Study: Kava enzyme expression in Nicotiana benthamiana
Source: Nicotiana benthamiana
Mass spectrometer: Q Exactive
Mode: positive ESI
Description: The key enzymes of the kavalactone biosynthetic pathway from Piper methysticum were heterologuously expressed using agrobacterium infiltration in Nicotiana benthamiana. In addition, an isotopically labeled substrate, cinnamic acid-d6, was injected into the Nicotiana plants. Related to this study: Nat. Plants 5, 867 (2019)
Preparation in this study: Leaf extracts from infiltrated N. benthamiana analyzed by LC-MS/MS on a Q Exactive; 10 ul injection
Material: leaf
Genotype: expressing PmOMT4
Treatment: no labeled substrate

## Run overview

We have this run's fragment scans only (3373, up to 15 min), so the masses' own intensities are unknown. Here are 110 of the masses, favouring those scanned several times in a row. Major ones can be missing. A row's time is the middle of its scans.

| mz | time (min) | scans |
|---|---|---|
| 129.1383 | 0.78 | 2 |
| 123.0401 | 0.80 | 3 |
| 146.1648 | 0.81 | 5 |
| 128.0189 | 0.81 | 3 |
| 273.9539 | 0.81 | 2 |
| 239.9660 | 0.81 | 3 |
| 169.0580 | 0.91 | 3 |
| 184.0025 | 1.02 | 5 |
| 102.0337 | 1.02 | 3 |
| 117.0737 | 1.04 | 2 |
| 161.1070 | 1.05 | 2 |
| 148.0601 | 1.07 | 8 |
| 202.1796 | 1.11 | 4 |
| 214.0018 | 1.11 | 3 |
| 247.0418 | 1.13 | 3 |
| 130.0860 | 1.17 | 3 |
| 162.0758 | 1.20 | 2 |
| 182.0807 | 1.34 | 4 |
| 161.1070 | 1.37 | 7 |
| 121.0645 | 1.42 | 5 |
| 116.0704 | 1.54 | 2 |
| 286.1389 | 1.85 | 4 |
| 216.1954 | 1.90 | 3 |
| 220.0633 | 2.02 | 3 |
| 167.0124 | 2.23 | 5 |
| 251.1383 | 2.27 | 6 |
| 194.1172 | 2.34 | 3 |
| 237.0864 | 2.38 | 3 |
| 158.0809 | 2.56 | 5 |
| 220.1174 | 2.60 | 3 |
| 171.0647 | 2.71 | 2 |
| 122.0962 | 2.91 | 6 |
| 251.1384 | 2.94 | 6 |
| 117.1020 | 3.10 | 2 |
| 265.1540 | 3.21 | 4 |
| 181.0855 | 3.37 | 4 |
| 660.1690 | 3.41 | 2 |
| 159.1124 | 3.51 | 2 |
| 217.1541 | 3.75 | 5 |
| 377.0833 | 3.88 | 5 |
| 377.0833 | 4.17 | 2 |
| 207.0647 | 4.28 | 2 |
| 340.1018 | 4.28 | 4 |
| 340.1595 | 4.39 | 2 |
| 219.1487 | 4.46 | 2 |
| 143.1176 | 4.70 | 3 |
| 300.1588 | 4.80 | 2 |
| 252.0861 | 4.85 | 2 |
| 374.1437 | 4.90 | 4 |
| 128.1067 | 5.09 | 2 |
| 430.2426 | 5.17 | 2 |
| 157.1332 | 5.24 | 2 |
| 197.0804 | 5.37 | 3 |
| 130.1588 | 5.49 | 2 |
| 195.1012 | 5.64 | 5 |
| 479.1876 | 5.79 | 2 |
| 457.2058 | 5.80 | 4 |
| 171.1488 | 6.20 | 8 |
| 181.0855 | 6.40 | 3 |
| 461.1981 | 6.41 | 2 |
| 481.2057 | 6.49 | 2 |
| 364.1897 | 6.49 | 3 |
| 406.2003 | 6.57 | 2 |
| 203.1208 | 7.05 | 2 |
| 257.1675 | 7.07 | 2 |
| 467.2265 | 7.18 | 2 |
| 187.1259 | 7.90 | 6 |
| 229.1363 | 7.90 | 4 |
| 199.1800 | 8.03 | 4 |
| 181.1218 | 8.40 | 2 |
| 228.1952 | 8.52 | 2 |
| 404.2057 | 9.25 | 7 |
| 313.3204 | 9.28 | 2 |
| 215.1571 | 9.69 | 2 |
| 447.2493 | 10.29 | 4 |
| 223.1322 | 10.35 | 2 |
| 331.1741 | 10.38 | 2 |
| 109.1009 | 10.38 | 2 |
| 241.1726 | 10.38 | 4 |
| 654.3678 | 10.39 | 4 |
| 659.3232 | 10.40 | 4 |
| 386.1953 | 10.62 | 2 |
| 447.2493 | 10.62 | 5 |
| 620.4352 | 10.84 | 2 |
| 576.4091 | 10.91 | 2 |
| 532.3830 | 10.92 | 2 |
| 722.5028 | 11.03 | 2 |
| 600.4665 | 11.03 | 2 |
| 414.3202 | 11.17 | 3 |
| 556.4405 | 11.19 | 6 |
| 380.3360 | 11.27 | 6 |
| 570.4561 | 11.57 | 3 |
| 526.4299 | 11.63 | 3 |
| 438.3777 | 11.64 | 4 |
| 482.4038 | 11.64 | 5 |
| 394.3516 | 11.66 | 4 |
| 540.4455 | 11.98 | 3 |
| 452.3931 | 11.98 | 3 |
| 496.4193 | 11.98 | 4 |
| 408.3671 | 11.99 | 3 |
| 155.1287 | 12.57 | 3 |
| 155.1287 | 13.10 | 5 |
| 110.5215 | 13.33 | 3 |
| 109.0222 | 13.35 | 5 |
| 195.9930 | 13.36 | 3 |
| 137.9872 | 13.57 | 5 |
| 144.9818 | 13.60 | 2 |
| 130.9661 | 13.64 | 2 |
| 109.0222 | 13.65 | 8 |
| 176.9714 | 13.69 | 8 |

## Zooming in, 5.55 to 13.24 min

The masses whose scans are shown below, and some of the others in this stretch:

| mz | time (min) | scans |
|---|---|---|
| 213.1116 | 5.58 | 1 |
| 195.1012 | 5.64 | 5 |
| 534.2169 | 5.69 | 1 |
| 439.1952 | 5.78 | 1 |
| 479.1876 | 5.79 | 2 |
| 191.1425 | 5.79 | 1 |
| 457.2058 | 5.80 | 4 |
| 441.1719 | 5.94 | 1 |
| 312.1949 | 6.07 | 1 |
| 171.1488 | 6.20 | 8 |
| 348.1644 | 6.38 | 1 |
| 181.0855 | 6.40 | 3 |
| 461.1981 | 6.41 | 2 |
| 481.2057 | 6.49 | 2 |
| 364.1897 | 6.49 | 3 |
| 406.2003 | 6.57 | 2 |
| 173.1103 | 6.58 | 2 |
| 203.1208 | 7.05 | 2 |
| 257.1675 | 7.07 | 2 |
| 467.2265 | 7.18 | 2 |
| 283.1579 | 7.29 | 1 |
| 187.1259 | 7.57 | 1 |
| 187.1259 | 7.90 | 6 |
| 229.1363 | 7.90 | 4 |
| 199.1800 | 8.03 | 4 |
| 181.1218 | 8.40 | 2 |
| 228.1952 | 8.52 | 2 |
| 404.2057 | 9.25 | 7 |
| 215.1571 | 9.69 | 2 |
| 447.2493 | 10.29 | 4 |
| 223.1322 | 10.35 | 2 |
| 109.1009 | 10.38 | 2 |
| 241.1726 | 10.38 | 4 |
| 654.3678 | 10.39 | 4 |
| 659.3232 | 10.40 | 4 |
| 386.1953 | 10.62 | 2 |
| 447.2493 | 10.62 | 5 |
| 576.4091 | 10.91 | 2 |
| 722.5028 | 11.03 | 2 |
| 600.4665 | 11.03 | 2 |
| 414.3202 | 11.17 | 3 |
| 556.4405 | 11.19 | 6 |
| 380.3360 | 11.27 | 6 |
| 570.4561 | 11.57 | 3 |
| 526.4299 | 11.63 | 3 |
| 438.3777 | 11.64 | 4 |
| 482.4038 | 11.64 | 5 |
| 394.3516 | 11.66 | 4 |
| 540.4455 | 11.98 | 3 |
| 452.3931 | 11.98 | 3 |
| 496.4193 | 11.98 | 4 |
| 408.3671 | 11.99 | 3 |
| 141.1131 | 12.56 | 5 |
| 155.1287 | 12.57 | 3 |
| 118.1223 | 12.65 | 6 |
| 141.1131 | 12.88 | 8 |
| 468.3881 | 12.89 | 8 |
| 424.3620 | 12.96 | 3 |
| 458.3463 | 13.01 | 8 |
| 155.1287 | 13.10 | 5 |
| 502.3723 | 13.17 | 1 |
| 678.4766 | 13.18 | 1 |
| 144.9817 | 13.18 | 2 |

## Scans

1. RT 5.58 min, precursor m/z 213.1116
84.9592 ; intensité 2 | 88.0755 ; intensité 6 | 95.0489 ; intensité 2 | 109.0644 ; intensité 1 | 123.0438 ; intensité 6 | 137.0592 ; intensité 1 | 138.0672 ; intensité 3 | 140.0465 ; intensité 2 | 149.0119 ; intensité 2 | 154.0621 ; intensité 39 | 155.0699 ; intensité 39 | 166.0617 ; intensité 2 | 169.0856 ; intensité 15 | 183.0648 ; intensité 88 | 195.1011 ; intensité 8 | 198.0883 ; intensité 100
C11H17O4+; most likely C11H16O4 as [M+H]+. No structure assigned. Confidence 0.99.
Chance of each structure for C11H16O4 [M+H]+: 2,3,4,5-tetramethoxytoluene, COc1cc(C)c(OC)c(OC)c1OC, p=0.11; 1-(3,4,5-trimethoxyphenyl)ethanol, COc1cc(C(C)O)cc(OC)c1OC, p=0.04; none of these, p=0.85
Annotated peaks: 198.0883: C10H14O4+•; 195.1011: C11H15O3+ (loss of H2O); 183.0648: C9H11O4+ (loss of C2H6); 169.0856: C9H13O3+ (loss of C2H4O); 155.0699: C8H11O3+ (loss of C3H6O); 154.0621: C8H10O3+•; 123.0438: C7H7O2+ (loss of C4H10O2)

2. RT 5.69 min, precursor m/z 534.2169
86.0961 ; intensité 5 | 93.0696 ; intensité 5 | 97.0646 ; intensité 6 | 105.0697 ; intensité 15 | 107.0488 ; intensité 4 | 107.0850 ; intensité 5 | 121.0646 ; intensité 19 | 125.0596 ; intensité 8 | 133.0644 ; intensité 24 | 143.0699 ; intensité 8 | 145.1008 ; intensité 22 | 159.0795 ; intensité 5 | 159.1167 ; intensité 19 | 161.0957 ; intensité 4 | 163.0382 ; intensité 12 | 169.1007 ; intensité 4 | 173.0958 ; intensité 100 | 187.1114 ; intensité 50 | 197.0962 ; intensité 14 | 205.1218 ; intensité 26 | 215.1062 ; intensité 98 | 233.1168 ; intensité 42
C23H36NO13+; most likely C23H32O13 as [M+NH4]+. No structure assigned. Confidence 0.99.
Annotated peaks: 233.1168: C14H17O3+; 215.1062: C14H15O2+; 205.1218: C13H17O2+; 197.0962: C14H13O+; 187.1114: C13H15O+; 173.0958: C12H13O+; 169.1007: C13H13+; 163.0382: C9H7O3+; 159.1167: C12H15+; 159.0795: C11H11O+; 145.1008: C11H13+; 143.0699: C7H11O3+; 133.0644: C9H9O+; 125.0596: C7H9O2+; 121.0646: C8H9O+; 107.0850: C8H11+; 107.0488: C7H7O+; 105.0697: C8H9+; 97.0646: C6H9O+; 93.0696: C7H9+

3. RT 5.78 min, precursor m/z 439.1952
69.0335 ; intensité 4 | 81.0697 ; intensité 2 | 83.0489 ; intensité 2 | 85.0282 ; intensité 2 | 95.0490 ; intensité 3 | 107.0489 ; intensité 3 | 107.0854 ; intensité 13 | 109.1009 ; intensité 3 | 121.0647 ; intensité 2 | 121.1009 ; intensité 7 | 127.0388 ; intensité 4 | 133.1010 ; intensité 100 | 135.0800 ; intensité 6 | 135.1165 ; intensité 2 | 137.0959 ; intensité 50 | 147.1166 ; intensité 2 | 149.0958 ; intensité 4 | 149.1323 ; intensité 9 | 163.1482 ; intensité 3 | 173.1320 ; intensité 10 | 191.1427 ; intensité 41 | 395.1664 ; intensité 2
Ion formula C22H31O9+; adduct and structure open. Confidence 0.94.
Annotated peaks: 191.1427: C13H19O+; 173.1320: C13H17+; 149.1323: C11H17+; 149.0958: C10H13O+; 137.0959: C9H13O+; 135.0800: C9H11O+; 133.1010: C10H13+; 121.1009: C9H13+; 107.0854: C8H11+

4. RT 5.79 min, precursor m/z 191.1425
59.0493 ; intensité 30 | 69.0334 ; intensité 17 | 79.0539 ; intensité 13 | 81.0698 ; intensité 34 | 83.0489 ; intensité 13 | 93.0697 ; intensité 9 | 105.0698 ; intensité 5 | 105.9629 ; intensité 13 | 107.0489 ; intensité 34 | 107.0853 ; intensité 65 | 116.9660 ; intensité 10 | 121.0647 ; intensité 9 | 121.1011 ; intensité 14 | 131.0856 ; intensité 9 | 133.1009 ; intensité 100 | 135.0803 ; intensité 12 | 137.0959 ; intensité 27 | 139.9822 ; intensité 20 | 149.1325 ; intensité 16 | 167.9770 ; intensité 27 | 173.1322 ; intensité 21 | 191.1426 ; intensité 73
Ion formula C13H19O+; adduct and structure open. Confidence 1.00.
Annotated peaks: 191.1426: precursor; 173.1322: C13H17+ (loss of H2O); 149.1325: C11H17+ (loss of C2H2O); 137.0959: C9H13O+ (loss of C4H6); 135.0803: C9H11O+ (loss of C4H8); 133.1009: C10H13+ (loss of C3H6O); 131.0856: C10H11+ (loss of C3H8O); 121.1011: C9H13+ (loss of C4H6O); 121.0647: C8H9O+ (loss of C5H10); 107.0853: C8H11+ (loss of C5H8O); 107.0489: C7H7O+ (loss of C6H12); 105.0698: C8H9+ (loss of C5H10O); 93.0697: C7H9+ (loss of C6H10O); 83.0489: C5H7O+; 81.0698: C6H9+; 79.0539: C6H7+; 69.0334: C4H5O+; 59.0493: C3H7O+

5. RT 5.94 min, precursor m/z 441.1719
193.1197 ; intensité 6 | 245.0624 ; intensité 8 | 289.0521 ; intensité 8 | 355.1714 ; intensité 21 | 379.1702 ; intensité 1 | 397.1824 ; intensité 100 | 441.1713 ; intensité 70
C19H30NaO10+; most likely C19H30O10 as [M+Na]+. No structure assigned. Confidence 0.99.
Annotated peaks: 441.1713: precursor; 397.1824: C18H30NaO8+ (loss of CO2); 355.1714: C16H28NaO7+ (loss of C3H2O3); 289.0521: C9H14NaO9+; 245.0624: C8H14NaO7+; 193.1197: C10H18NaO2+

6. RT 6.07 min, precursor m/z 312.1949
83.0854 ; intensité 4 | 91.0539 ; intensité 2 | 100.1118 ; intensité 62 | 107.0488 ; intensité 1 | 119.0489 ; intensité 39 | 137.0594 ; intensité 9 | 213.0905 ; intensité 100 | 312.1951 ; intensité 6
C20H26NO2+; most likely C20H25NO2 as [M+H]+. No structure assigned. Confidence 0.99.
Annotated peaks: 312.1951: precursor; 213.0905: C14H13O2+ (loss of C6H13N); 137.0594: C8H9O2+; 119.0489: C8H7O+; 100.1118: C6H14N+

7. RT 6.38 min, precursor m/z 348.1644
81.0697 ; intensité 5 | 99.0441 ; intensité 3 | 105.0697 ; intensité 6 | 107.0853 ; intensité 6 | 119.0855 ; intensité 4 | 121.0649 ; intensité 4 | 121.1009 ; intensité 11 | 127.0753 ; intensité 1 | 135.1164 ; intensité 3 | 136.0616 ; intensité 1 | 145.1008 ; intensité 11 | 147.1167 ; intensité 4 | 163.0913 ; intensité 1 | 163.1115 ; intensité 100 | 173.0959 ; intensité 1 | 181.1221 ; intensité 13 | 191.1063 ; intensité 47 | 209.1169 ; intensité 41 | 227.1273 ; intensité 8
C15H26NO8+; most likely C15H22O8 as [M+NH4]+. No structure assigned. Confidence 0.95.
Annotated peaks: 227.1273: C12H19O4+; 209.1169: C12H17O3+; 191.1063: C12H15O2+; 181.1221: C11H17O2+; 163.1115: C11H15O+; 147.1167: C11H15+; 145.1008: C11H13+; 121.1009: C9H13+; 121.0649: C8H9O+; 107.0853: C8H11+; 105.0697: C8H9+; 81.0697: C6H9+

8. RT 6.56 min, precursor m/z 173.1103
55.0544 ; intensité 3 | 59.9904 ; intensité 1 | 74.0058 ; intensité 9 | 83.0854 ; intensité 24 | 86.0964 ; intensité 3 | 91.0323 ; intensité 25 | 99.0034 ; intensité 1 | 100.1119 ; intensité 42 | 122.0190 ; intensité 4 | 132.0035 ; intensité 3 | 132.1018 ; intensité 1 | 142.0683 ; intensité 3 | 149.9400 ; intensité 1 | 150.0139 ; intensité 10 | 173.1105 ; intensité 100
C8H17N2S+; most likely C8H16N2S as [M+H]+. No structure assigned. Confidence 0.97. Class: Thioureas.
Chance of each structure for C8H16N2S [M+H]+: 1-cyclohexyl-3-methylthiourea, CNC(=S)NC1CCCCC1, p=0.44; none of these, p=0.56
Annotated peaks: 173.1105: precursor; 142.0683: C7H12NS+ (loss of CH5N); 100.1119: C6H14N+ (loss of C2H3NS); 91.0323: C2H7N2S+ (loss of C6H10); 86.0964: C5H12N+ (loss of C3H5NS); 83.0854: C6H11+ (loss of C2H6N2S); 74.0058: C2H4NS+ (loss of C6H13N); 55.0544: C4H7+

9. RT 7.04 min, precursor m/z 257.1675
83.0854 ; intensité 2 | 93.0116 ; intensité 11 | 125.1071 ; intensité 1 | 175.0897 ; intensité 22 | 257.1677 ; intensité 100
C13H25N2OS+; most likely C13H24N2OS as [M+H]+. No structure assigned. Confidence 0.98.
Annotated peaks: 257.1677: precursor; 175.0897: C7H15N2OS+ (loss of C6H10); 83.0854: C6H11+

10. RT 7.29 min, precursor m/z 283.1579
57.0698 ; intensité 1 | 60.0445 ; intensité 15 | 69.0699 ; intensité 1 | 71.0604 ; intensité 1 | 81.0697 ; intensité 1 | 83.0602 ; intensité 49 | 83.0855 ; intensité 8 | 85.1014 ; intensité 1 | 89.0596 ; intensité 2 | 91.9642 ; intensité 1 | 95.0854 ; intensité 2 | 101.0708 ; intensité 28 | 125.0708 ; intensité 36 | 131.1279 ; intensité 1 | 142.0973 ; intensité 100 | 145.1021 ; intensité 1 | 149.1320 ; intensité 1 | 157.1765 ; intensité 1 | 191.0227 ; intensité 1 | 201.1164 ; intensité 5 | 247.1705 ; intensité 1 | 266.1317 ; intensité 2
C13H23N4OS+ fits the precursor's mass; [M+H]+ of C13H22N4OS. Structure not assigned.
Annotated peaks: 201.1164: C8H17N4S+ (loss of C5H6O); 142.0973: C6H12N3O+; 125.0708: C6H9N2O+; 101.0708: C4H9N2O+; 83.0855: C6H11+; 83.0602: C4H7N2+; 60.0445: C2H6NO+

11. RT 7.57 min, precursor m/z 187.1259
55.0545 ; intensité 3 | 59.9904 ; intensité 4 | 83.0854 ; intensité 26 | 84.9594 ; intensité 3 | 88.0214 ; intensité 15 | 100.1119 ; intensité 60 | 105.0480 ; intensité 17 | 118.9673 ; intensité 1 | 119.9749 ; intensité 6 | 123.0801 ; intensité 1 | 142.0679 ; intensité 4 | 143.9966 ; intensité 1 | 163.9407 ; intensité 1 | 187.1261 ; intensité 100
C9H19N2S+; most likely C9H18N2S as [M+H]+. No structure assigned. Confidence 0.86.
Chance of each structure for C9H18N2S [M+H]+: 1-cyclohexyl-3-ethylthiourea, CCNC(=S)NC1CCCCC1, p=0.15; none of these, p=0.85
Annotated peaks: 187.1261: precursor; 142.0679: C7H12NS+ (loss of C2H7N); 105.0480: C3H9N2S+ (loss of C6H10); 100.1119: C6H14N+ (loss of C3H5NS); 88.0214: C3H6NS+ (loss of C6H13N); 83.0854: C6H11+; 59.9904: CH2NS+; 55.0545: C4H7+

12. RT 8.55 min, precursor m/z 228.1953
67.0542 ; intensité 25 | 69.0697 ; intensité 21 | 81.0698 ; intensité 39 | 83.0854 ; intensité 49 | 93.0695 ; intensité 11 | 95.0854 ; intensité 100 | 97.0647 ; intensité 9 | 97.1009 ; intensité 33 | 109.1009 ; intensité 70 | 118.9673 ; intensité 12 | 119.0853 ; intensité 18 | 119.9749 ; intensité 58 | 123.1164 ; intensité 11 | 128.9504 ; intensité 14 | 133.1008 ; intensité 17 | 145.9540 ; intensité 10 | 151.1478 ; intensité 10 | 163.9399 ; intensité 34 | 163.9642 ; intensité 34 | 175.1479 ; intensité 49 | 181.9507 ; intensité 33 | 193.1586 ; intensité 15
Ion formula C13H26NO2+; adduct and structure open. Confidence 0.99.
Annotated peaks: 193.1586: C13H21O+ (loss of H2O + NH3); 175.1479: C13H19+ (loss of 2 H2O + NH3); 151.1478: C11H19+ (loss of C2H7NO2); 133.1008: C10H13+; 123.1164: C9H15+; 119.0853: C9H11+; 109.1009: C8H13+; 97.1009: C7H13+; 97.0647: C6H9O+; 95.0854: C7H11+; 93.0695: C7H9+; 83.0854: C6H11+; 81.0698: C6H9+; 69.0697: C5H9+; 67.0542: C5H7+

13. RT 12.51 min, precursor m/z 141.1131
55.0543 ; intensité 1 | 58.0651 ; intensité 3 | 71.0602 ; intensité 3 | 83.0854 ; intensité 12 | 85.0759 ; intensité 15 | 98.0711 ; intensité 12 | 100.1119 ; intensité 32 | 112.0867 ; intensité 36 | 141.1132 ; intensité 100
[M+H]+ of C6H12N4, probably Methenamine, C1N2CN3CN1CN(C2)C3. Confidence 0.87. Class: Diazinanes.
Chance of each structure for C6H12N4 [M+H]+: Methenamine, C1N2CN3CN1CN(C2)C3, p=0.87; none of these, p=0.13
Annotated peaks: 141.1132: precursor; 112.0867: C5H10N3+ (loss of CH3N); 98.0711: C4H8N3+ (loss of C2H5N); 85.0759: C4H9N2+ (loss of C2H4N2); 71.0602: C3H7N2+ (loss of C3H6N2); 58.0651: C3H8N+ (loss of C3H5N3)

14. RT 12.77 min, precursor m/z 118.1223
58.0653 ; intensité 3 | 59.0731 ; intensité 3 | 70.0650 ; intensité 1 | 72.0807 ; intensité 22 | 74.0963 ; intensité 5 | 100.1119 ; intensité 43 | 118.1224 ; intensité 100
[M+H]+ of C6H15NO, probably N,N-Diethylethanolamine, CCN(CC)CCO. Confidence 0.90. Class: Organonitrogen compounds.
Chance of each structure for C6H15NO [M+H]+: N,N-Diethylethanolamine, CCN(CC)CCO, p=0.90; none of these, p=0.10
Annotated peaks: 118.1224: precursor; 100.1119: C6H14N+ (loss of H2O); 74.0963: C4H12N+ (loss of C2H4O); 72.0807: C4H10N+ (loss of C2H6O); 58.0653: C3H8N+ (loss of C3H8O)

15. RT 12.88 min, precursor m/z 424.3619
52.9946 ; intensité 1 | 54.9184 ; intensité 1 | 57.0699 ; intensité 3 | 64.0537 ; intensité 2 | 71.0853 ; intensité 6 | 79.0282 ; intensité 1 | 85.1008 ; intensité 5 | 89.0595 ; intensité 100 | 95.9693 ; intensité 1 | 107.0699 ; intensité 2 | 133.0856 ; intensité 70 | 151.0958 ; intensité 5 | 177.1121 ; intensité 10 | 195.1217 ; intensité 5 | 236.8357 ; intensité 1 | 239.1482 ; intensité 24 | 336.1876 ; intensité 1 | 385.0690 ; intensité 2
Likely Laureth-5, CCCCCCCCCCCCOCCOCCOCCOCCOCCO or a close isomer (C22H46O6, [M+NH4]+). Confidence 0.77. Class: Organooxygen compounds.
Chance of each structure for C22H46O6 [M+NH4]+: Laureth-5, CCCCCCCCCCCCOCCOCCOCCOCCOCCO, p=0.48; CCCCCCCCCCC(C)OCCOCCOCCOCCOCCO, p=0.17; CCCCCCCCCC(CC)OCCOCCOCCOCCOCCO, p=0.09; CCCCCCCC(CCCC)OCCOCCOCCOCCOCCO, p=0.04; none of these, p=0.22
Annotated peaks: 239.1482: C10H23O6+; 195.1217: C8H19O5+; 151.0958: C6H15O4+; 85.1008: C6H13+; 71.0853: C5H11+

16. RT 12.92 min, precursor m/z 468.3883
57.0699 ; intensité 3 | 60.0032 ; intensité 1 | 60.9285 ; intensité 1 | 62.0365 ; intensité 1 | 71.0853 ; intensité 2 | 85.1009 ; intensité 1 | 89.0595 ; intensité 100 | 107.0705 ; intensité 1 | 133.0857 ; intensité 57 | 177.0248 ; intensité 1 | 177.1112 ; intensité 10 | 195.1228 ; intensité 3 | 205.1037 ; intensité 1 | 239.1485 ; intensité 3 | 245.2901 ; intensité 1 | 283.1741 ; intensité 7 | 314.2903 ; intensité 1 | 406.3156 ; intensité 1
C24H54NO7+; most likely C24H50O7 as [M+NH4]+. No structure assigned. Confidence 0.83. Class: Organooxygen compounds.
Chance of each structure for C24H50O7 [M+NH4]+: Hexaethylene glycol monododecyl ether, CCCCCCCCCCCCOCCOCCOCCOCCOCCOCCO, p=0.38; CCCCCCCCCCC(C)OCCOCCOCCOCCOCCOCCO (in silico), p=0.05; none of these, p=0.57
Annotated peaks: 283.1741: C12H27O7+

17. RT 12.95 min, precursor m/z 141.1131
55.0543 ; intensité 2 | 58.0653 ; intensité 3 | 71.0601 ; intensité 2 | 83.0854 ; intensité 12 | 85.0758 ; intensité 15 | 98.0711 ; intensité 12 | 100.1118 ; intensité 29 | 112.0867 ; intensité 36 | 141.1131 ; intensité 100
[M+H]+ of C6H12N4, probably Methenamine, C1N2CN3CN1CN(C2)C3. Confidence 0.87. Class: Diazinanes.
Chance of each structure for C6H12N4 [M+H]+: Methenamine, C1N2CN3CN1CN(C2)C3, p=0.87; none of these, p=0.13
Annotated peaks: 141.1131: precursor; 112.0867: C5H10N3+ (loss of CH3N); 98.0711: C4H8N3+ (loss of C2H5N); 85.0758: C4H9N2+ (loss of C2H4N2); 71.0601: C3H7N2+ (loss of C3H6N2); 58.0653: C3H8N+ (loss of C3H5N3); 55.0543: C4H7+ (loss of C2H6N4)

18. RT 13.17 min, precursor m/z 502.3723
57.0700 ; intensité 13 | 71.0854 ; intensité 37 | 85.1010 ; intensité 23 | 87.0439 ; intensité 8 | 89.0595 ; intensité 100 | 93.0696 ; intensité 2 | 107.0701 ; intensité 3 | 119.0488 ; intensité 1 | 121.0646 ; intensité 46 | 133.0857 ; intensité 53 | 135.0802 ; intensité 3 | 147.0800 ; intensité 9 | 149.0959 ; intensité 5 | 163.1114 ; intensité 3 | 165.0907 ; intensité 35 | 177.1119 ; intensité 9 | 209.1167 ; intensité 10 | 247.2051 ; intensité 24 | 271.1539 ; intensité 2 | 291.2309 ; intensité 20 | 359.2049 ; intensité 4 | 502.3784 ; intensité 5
C27H52NO7+; most likely C27H48O7 as [M+NH4]+. No structure assigned. Confidence 0.97. Class: Benzene and substituted derivatives.
Chance of each structure for C27H48O7 [M+NH4]+: CCCCCCC(C)(C)c1ccc(OCCOCCOCCOCCOCCOCCO)cc1, p=0.21; CCCCCCCCCc1ccc(OCCOCCOCCOCCOCCOCCO)cc1, p=0.14; none of these, p=0.65
Annotated peaks: 502.3784: precursor; 247.2051: C17H27O+; 209.1167: C12H17O3+; 165.0907: C10H13O2+; 149.0959: C10H13O+; 147.0800: C10H11O+; 121.0646: C8H9O+; 87.0439: C4H7O2+; 85.1010: C6H13+; 71.0854: C5H11+; 57.0700: C4H9+

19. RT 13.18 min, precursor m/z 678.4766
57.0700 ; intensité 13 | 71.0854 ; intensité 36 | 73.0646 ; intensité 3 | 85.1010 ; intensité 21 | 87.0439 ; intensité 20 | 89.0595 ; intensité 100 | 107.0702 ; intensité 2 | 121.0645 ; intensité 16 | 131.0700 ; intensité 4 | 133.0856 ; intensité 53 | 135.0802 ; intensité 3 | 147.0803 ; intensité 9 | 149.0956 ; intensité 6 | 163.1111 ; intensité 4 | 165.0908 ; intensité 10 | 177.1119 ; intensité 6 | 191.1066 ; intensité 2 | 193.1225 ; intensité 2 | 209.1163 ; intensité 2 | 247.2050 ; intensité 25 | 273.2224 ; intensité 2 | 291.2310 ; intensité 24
C35H68NO11+; most likely C35H64O11 as [M+NH4]+. No structure assigned. Confidence 0.99. Class: Phenol ethers.
Chance of each structure for C35H64O11 [M+NH4]+: CCCCCCCCCc1ccc(OCCOCCOCCOCCOCCOCCOCCOCCOCCOCCO)cc1, p=0.29; CCCCCCC(C)(C)c1ccc(OCCOCCOCCOCCOCCOCCOCCOCCOCCOCCO)cc1, p=0.14; CC(C)C(C)CC(C)(C)c1ccc(OCCOCCOCCOCCOCCOCCOCCOCCOCCOCCO)cc1, p=0.06; CC(C)CCCCCCc1ccc(OCCOCCOCCOCCOCCOCCOCCOCCOCCOCCO)cc1, p=0.03; none of these, p=0.48
Annotated peaks: 291.2310: C19H31O2+; 247.2050: C17H27O+; 177.1119: C8H17O4+; 165.0908: C10H13O2+; 163.1111: C11H15O+; 149.0956: C10H13O+; 147.0803: C10H11O+; 133.0856: C6H13O3+; 131.0700: C6H11O3+; 121.0645: C8H9O+; 89.0595: C4H9O2+; 87.0439: C4H7O2+; 85.1010: C6H13+; 71.0854: C5H11+; 57.0700: C4H9+

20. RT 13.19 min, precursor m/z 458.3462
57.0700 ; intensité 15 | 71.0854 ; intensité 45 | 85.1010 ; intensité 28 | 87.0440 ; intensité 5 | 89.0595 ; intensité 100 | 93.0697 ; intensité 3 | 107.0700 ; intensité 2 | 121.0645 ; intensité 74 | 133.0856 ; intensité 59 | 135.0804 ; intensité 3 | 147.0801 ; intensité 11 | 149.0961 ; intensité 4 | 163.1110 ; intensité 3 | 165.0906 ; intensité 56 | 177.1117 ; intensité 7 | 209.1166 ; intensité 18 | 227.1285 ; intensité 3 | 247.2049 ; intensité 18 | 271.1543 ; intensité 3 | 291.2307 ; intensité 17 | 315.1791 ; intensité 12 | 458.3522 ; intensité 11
[M+NH4]+ of C25H44O6; a weak lead is CCCCCCCCCc1ccc(OCCOCCOCCOCCOCCO)cc1 or something close to it. Confidence 0.51. Class: Benzene and substituted derivatives.
Chance of each structure for C25H44O6 [M+NH4]+: CCCCCCCCCc1ccc(OCCOCCOCCOCCOCCO)cc1, p=0.17; CCCCCCC(C)(C)c1ccc(OCCOCCOCCOCCOCCO)cc1, p=0.13; none of these, p=0.70
Annotated peaks: 458.3522: precursor; 315.1791: C16H27O6+; 247.2049: C17H27O+; 209.1166: C12H17O3+; 165.0906: C10H13O2+; 147.0801: C10H11O+; 121.0645: C8H9O+; 87.0440: C4H7O2+; 85.1010: C6H13+; 71.0854: C5H11+; 57.0700: C4H9+

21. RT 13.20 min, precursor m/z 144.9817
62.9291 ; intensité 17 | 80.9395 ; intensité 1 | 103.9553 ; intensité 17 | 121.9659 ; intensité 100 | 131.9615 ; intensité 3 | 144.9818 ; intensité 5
Likely inorganic or metal-containing ion. Confidence 0.80.

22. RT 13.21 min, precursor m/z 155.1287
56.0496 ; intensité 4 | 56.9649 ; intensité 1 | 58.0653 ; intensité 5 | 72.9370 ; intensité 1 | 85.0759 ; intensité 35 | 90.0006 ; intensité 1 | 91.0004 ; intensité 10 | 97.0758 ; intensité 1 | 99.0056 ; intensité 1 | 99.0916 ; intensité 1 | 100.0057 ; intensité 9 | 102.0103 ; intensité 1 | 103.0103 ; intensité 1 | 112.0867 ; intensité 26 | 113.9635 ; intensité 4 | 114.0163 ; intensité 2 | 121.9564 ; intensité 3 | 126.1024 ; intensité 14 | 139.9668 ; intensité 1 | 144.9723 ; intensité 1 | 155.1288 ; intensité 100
[M+H]+ of C7H14N4; a weak lead is 1,3,6,8-tetrazatricyclo[4.3.1.13,8]undecane, C1CN2CN3CN1CN(C2)C3 or something close to it. Confidence 0.50.
Chance of each structure for C7H14N4 [M+H]+: 1,3,6,8-tetrazatricyclo[4.3.1.13,8]undecane, C1CN2CN3CN1CN(C2)C3, p=0.41; 2-methyl-1,3,5,7-tetrazatricyclo[3.3.1.13,7]decane, CC1N2CN3CN(C2)CN1C3, p=0.11; none of these, p=0.48
Annotated peaks: 155.1288: precursor; 126.1024: C6H12N3+ (loss of CH3N); 112.0867: C5H10N3+ (loss of C2H5N); 85.0759: C4H9N2+ (loss of C3H6N2); 58.0653: C3H8N+ (loss of C4H7N3); 56.0496: C3H6N+ (loss of C4H9N3)

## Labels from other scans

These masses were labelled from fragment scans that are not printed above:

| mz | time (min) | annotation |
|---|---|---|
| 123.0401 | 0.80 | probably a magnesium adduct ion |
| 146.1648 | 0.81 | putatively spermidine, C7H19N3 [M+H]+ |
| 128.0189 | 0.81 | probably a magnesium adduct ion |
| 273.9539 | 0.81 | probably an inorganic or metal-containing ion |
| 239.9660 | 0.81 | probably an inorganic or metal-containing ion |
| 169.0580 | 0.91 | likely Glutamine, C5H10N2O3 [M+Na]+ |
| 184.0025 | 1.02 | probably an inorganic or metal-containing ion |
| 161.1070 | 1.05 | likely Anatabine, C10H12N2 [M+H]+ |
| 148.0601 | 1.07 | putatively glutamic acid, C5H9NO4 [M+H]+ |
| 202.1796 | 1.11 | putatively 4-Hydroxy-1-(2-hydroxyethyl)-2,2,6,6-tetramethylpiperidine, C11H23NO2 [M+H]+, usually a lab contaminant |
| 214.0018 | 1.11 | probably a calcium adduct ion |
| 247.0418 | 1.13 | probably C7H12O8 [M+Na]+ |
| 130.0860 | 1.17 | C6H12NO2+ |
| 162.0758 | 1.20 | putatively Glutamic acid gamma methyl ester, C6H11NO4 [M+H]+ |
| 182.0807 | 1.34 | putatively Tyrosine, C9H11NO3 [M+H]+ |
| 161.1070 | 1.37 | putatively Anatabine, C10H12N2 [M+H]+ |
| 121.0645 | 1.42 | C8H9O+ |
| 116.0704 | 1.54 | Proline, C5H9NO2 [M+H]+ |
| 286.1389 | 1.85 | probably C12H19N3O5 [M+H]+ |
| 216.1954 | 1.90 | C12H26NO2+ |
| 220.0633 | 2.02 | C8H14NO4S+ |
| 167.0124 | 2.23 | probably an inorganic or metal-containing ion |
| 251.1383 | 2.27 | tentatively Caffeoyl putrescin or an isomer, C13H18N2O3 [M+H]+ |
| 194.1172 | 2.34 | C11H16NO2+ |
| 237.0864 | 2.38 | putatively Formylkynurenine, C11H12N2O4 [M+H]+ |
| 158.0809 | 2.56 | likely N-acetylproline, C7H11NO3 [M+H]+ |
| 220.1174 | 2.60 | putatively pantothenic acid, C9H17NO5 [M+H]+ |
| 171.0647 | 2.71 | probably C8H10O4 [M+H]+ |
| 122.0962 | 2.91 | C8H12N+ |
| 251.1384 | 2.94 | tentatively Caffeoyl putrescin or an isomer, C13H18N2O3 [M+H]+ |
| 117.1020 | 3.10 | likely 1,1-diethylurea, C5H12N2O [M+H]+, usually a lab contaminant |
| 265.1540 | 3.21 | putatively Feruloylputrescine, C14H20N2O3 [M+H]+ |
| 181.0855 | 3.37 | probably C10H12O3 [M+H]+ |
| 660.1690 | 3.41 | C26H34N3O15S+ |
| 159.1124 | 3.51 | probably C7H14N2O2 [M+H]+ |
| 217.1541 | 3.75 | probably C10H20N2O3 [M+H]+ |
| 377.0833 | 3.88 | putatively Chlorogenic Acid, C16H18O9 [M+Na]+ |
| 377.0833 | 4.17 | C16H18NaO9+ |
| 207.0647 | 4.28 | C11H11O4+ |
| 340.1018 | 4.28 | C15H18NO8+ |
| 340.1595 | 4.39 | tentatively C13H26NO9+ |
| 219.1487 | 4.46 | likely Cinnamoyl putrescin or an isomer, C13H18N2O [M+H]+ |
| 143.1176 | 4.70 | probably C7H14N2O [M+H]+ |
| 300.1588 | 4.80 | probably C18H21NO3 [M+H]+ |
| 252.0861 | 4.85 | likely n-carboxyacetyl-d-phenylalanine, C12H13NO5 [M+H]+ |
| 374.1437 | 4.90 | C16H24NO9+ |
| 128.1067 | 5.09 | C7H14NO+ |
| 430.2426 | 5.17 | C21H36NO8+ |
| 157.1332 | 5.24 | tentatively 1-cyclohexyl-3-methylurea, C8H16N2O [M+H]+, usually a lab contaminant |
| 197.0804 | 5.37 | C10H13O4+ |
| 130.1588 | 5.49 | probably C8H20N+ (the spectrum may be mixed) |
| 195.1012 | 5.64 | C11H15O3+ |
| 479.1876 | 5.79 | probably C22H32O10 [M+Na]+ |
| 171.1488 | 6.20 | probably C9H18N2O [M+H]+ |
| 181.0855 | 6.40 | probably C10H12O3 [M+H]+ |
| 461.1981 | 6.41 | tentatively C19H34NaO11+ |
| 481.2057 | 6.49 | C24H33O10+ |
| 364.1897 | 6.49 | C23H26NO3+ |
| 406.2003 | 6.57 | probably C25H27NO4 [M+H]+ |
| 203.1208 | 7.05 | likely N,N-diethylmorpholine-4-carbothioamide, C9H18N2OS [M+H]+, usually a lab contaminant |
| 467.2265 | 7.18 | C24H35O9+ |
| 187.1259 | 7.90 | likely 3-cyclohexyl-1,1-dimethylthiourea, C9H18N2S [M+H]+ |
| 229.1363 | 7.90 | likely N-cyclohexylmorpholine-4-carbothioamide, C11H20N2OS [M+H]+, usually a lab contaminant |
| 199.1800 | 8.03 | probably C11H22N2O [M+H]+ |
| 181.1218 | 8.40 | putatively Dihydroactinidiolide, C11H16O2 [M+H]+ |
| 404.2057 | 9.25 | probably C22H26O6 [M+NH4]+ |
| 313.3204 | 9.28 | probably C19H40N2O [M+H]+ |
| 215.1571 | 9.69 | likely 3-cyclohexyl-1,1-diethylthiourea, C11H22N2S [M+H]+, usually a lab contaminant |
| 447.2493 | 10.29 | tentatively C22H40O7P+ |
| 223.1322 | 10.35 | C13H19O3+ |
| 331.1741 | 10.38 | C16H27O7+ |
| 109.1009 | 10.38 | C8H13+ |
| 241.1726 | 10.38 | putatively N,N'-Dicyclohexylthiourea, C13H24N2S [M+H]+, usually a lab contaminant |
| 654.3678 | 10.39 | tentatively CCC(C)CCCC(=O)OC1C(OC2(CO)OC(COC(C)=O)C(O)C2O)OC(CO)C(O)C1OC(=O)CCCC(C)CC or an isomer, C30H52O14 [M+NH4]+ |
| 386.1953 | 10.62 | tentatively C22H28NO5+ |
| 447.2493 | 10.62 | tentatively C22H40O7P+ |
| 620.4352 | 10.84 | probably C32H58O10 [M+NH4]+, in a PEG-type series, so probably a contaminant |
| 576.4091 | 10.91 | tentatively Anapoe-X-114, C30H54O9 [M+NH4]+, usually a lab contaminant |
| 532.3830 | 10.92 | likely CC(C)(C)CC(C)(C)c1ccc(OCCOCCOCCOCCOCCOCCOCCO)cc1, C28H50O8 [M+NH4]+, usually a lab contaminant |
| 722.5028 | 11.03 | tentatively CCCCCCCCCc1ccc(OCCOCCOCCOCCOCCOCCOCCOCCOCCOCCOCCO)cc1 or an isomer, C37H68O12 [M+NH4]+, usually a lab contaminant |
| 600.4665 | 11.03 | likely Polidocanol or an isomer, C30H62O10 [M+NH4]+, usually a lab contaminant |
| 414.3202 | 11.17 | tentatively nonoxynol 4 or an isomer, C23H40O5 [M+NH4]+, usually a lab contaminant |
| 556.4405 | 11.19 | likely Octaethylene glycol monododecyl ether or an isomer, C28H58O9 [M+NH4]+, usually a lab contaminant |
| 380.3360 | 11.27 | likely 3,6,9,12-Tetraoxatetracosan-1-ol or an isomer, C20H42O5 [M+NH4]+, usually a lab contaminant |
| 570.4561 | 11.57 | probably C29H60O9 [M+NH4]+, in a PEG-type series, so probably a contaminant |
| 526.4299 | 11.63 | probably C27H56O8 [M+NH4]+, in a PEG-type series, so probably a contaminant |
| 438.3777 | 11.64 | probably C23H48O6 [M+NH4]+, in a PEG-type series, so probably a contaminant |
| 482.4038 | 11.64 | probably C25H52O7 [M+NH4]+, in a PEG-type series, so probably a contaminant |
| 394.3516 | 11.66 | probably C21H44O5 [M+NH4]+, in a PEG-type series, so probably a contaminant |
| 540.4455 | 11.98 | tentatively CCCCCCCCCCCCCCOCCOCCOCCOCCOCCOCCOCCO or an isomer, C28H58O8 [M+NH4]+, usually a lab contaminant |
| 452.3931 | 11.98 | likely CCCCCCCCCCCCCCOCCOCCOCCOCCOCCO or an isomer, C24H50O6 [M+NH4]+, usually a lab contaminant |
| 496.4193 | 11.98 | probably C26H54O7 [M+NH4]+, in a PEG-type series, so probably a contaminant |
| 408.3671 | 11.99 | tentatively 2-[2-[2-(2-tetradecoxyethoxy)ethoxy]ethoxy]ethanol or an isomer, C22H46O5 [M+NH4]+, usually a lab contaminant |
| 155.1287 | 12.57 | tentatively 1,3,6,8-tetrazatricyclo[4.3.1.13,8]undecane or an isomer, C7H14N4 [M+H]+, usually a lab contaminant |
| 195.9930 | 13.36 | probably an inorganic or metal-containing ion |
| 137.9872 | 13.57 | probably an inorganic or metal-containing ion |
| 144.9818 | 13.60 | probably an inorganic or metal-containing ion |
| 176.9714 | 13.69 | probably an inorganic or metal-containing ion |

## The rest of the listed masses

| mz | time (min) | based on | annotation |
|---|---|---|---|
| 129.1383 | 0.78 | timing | probably [M+H-NH3]+ of the molecule that gives 146.1648 (putatively spermidine) |
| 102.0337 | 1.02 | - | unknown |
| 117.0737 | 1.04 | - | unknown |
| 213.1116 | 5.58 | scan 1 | probably C11H16O4 [M+H]+ |
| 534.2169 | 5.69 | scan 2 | probably C23H32O13 [M+NH4]+ |
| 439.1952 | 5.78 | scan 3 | C22H31O9+ |
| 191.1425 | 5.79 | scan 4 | C13H19O+ |
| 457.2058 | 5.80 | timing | probably [M+H]+ of the molecule that gives 479.1876 (C22H32O10) |
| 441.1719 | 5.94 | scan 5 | probably C19H30O10 [M+Na]+ |
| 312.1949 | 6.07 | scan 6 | probably C20H25NO2 [M+H]+ |
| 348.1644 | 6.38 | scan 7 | probably C15H22O8 [M+NH4]+ |
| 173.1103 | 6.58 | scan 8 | probably C8H16N2S [M+H]+ |
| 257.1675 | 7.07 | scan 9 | probably C13H24N2OS [M+H]+ |
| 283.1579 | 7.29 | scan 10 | probably C13H22N4OS [M+H]+ |
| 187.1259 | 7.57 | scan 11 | probably C9H18N2S [M+H]+ |
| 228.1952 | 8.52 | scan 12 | C13H26NO2+ |
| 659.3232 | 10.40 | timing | probably [M+Na]+ of the molecule that gives 654.3678 (C30H52O14) |
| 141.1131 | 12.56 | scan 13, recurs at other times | likely Methenamine, C6H12N4 [M+H]+, usually a lab contaminant (perhaps background, or a peak's tail) |
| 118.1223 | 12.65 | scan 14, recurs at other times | likely N,N-Diethylethanolamine, C6H15NO [M+H]+, usually a lab contaminant (perhaps background, or a peak's tail) |
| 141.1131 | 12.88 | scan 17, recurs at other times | likely Methenamine, C6H12N4 [M+H]+, usually a lab contaminant (perhaps background, or a peak's tail) |
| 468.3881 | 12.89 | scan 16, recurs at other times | probably C24H50O7 [M+NH4]+ (perhaps background, or a peak's tail) |
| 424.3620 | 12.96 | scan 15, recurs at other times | likely Laureth-5 or an isomer, C22H46O6 [M+NH4]+, usually a lab contaminant (perhaps background, or a peak's tail) |
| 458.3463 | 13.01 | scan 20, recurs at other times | tentatively CCCCCCCCCc1ccc(OCCOCCOCCOCCOCCO)cc1 or an isomer, C25H44O6 [M+NH4]+, usually a lab contaminant (perhaps background, or a peak's tail) |
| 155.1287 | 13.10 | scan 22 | tentatively 1,3,6,8-tetrazatricyclo[4.3.1.13,8]undecane or an isomer, C7H14N4 [M+H]+, usually a lab contaminant |
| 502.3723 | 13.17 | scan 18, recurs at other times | probably C27H48O7 [M+NH4]+ (perhaps background, or a peak's tail) |
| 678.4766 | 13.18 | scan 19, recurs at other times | probably C35H64O11 [M+NH4]+ (perhaps background, or a peak's tail) |
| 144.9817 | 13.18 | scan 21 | probably an inorganic or metal-containing ion |
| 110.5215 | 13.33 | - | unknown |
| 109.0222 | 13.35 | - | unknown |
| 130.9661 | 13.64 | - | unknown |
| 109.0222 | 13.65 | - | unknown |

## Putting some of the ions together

- At 0.81 min, 2 masses probably come from one molecule, putatively spermidine (C7H19N3): 146.1648 [M+H]+ and 129.1383 [M+H-NH3]+.
- At 5.79 min, 2 masses probably come from one molecule, C22H32O10: 479.1876 [M+Na]+ and 457.2058 [M+H]+.
- At 10.39 min, 2 masses probably come from one molecule, tentatively CCC(C)CCCC(=O)OC1C(OC2(CO)OC(COC(C)=O)C(O)C2O)OC(CO)C(O)C1OC(=O)CCCC(C)CC or an isomer (C30H52O14): 654.3678 [M+NH4]+ and 659.3232 [M+Na]+.